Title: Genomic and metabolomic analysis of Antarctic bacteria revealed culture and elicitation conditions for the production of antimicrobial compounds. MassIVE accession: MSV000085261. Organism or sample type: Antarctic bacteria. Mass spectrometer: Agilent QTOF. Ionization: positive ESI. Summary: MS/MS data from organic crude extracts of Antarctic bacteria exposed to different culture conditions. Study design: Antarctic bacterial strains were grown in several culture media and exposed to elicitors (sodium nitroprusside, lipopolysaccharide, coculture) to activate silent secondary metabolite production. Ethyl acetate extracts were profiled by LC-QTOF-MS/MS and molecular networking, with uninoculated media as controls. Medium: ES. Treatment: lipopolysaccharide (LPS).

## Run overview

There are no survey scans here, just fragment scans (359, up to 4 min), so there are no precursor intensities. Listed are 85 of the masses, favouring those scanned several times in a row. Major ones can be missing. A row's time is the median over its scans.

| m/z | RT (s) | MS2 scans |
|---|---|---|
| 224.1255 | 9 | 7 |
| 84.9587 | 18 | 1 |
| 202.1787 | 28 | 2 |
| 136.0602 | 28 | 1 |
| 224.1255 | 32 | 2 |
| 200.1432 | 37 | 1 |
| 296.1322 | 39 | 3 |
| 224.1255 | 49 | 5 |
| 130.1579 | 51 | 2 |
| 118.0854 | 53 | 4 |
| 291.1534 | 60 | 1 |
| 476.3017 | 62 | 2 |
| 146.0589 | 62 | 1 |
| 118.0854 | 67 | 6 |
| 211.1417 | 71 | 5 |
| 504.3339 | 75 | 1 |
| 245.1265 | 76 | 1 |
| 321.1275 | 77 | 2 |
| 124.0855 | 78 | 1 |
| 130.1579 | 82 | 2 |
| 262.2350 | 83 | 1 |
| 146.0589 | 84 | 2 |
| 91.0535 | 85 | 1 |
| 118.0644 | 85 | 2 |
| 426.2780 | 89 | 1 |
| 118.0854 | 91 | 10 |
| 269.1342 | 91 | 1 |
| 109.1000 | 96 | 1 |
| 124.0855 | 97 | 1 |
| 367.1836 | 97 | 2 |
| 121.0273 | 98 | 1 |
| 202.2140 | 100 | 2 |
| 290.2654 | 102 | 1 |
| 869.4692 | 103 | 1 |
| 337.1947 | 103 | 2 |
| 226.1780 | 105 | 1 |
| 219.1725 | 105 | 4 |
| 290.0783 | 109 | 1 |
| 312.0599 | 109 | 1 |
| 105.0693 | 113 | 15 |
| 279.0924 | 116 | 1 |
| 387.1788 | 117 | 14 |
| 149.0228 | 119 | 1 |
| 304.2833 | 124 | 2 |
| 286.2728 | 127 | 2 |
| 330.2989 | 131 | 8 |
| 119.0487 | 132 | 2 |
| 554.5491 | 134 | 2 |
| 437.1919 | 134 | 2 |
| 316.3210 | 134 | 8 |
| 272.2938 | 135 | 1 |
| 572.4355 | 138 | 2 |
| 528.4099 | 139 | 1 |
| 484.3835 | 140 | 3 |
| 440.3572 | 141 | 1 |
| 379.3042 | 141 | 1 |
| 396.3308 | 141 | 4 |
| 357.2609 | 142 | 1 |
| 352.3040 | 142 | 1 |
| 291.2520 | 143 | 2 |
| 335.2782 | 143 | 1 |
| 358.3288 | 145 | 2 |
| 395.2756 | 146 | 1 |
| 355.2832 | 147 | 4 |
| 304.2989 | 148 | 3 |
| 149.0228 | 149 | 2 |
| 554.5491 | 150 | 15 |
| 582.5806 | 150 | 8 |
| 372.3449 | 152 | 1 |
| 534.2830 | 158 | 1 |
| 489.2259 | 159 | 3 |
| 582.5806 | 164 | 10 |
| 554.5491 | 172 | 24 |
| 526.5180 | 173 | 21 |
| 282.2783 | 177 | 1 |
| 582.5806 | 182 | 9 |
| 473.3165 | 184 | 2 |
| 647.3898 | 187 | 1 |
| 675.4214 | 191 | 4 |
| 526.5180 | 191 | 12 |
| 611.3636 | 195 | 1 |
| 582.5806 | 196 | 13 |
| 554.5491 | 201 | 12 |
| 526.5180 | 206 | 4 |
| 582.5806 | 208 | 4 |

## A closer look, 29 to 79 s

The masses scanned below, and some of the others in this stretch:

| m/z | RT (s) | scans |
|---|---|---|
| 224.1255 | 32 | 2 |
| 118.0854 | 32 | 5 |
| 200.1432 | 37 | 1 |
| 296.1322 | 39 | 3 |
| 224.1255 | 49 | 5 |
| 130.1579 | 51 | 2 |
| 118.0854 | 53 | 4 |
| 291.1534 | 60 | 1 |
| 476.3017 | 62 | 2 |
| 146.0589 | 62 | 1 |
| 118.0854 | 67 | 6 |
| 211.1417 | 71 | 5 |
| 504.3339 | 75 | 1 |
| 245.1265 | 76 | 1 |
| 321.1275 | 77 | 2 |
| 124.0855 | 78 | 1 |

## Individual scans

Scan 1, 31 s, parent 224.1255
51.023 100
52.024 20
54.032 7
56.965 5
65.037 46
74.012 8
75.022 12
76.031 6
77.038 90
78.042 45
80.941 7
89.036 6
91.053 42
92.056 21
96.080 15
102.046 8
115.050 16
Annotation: Ion formula probably C12H18NO3+. This scan alone may not settle the call.
Peak assignments: 51.023 = C4H3+; 54.032 = C3H4N+; 65.037 = C5H5+; 77.038 = C6H5+; 91.053 = C7H7+; 96.080 = C6H10N+

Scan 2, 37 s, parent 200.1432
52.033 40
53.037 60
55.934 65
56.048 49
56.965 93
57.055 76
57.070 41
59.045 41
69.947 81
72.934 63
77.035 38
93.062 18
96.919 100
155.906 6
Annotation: Small ions: 57.070 C4H9+, 56.048 C3H6N+. No confident formula. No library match.

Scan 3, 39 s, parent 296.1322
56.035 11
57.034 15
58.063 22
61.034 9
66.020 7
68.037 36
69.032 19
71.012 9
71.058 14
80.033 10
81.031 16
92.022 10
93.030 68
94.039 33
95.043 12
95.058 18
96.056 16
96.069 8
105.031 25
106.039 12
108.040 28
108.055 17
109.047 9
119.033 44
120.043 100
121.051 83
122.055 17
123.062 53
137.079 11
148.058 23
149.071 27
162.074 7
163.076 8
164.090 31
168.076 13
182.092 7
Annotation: Tentatively N6,N6-Dimethyladenosine, CN(C)c1ncnc2c1ncn2C1OC(CO)C(O)C1O (C12H17N5O4, [M+H]+). This scan alone may not settle the call.
Peak assignments: 57.034 = C3H5O+; 71.012 = C3H3O2+; 80.033 = CH6NO3+; 94.039 = C4H4N3+; 96.056 = C4H6N3+; 106.039 = C5H4N3+; 108.055 = C5H6N3+; 119.033 = C4H7O4+; 120.043 = C7H6NO+; 149.071 = C8H9N2O+; 168.076 = C7H10N3O2+; 182.092 = C8H12N3O2+
Candidates for C12H17N5O4 [M+H]+, with the chance of each: N6,N6-Dimethyladenosine, CN(C)c1ncnc2c1ncn2C1OC(CO)C(O)C1O, p=70%; CN(C)c1ncnc2c1cnn2C1OC(CO)C(O)C1O, p=3%; other, p=27%

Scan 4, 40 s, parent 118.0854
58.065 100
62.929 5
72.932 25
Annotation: Composition C5H12NO2+; not identified further.
Peak assignments: 58.065 = C3H8N+

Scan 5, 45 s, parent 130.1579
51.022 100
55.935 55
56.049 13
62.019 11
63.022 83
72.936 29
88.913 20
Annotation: Ion formula probably C8H20N+. This scan alone may not settle the call.

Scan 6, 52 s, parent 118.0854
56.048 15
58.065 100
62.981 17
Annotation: Composition C5H12NO2+; not identified further.
Peak assignments: 56.048 = C3H6N+; 58.065 = C3H8N+

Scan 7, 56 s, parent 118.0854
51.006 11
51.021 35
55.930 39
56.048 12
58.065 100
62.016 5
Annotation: Composition C5H12NO2+; not identified further.
Peak assignments: 56.048 = C3H6N+; 58.065 = C3H8N+

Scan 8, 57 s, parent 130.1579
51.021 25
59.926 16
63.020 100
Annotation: Ion formula probably C8H20N+. Much of the strong signal is not assigned to this ion.

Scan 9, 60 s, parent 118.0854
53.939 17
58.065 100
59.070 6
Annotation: Composition C5H12NO2+; not identified further.
Peak assignments: 58.065 = C3H8N+

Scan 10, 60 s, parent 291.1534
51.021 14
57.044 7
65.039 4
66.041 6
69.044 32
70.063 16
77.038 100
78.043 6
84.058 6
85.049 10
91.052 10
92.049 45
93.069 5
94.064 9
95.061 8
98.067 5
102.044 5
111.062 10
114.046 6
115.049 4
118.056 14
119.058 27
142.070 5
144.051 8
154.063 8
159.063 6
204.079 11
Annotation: Small ions: 95.061 C5H7N2+, 69.044 C3H5N2+, 57.044 C2H5N2+. No confident formula. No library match.

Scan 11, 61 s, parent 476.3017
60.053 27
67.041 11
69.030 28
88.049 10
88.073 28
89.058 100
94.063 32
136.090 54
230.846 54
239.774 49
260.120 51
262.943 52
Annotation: Ion formula probably C20H46NO11+. This scan alone may not settle the call. Much of the strong signal is not assigned to this ion.

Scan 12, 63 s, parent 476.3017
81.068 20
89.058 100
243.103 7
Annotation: Likely decaethylene glycol, OCCOCCOCCOCCOCCOCCOCCOCCOCCOCCO (C20H42O11, [M+NH4]+). This scan alone may not settle the call.
Peak assignments: 89.058 = C4H9O2+ (piece *CCOCCO)
Candidates for C20H42O11 [M+NH4]+, with the chance of each: decaethylene glycol, OCCOCCOCCOCCOCCOCCOCCOCCOCCOCCO, p=75%; other, p=25%

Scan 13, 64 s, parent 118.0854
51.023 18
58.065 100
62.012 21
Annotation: Composition C5H12NO2+; not identified further.
Peak assignments: 51.023 = C4H3+; 58.065 = C3H8N+

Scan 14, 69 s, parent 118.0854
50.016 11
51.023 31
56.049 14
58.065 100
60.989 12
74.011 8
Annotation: Composition C5H12NO2+; not identified further.
Peak assignments: 51.023 = C4H3+; 56.049 = C3H6N+; 58.065 = C3H8N+

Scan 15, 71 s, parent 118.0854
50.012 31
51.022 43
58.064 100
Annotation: Composition C5H12NO2+; not identified further.
Peak assignments: 51.022 = C4H3+; 58.064 = C3H8N+

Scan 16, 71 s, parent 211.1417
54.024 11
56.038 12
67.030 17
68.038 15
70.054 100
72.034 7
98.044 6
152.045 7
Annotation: Ion formula probably C11H19N2O2+. This scan alone may not settle the call.
Peak assignments: 67.030 = C3H3N2+

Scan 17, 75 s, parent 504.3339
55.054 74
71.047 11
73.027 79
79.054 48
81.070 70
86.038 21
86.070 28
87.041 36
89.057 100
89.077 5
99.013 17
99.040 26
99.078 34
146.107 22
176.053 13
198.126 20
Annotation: Small ions: 81.070 C6H9+, 73.027 C3H5O2+, 55.054 C4H7+. No confident formula. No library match.

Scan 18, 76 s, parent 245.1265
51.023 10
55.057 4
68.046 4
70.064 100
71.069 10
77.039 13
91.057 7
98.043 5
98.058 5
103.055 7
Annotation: Tentatively cyclo(L-Phe-D-Pro), O=C1NC(Cc2ccccc2)C(=O)N2CCCC12 or a related isomer (C14H16N2O2, [M+H]+).
Peak assignments: 51.023 = C4H3+; 70.064 = C4H8N+; 77.039 = C6H5+; 98.058 = C5H8NO+; 103.055 = C8H7+

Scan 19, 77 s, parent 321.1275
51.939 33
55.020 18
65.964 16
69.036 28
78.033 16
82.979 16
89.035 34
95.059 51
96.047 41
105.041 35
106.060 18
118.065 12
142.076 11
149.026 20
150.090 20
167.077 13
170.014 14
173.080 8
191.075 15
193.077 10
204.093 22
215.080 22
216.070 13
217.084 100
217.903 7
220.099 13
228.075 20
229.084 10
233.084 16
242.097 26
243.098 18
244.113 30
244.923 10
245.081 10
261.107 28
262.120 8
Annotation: Losses from the precursor: C2H4O2 to 261.107. Small ions: 118.065 C8H8N+. No confident formula. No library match.

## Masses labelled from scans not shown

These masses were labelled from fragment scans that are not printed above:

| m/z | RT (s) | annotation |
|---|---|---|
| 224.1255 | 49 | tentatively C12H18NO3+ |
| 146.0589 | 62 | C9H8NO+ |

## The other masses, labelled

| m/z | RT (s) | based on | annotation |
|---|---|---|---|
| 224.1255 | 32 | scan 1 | tentatively C12H18NO3+ |
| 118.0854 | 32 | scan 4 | C5H12NO2+ |
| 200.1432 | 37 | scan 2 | no label |
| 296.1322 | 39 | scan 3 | tentatively N6,N6-Dimethyladenosine, C12H17N5O4 [M+H]+ |
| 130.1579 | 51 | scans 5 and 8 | tentatively C8H20N+ |
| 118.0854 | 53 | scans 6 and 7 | C5H12NO2+ |
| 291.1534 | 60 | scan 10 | no label |
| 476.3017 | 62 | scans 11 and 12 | likely decaethylene glycol, C20H42O11 [M+NH4]+, usually a lab contaminant |
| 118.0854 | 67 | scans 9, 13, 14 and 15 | C5H12NO2+ |
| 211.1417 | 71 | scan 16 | tentatively C11H19N2O2+ |
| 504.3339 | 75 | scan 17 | no label |
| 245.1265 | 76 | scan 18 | tentatively cyclo(L-Phe-D-Pro) or an isomer, C14H16N2O2 [M+H]+ |
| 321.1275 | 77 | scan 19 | no label |
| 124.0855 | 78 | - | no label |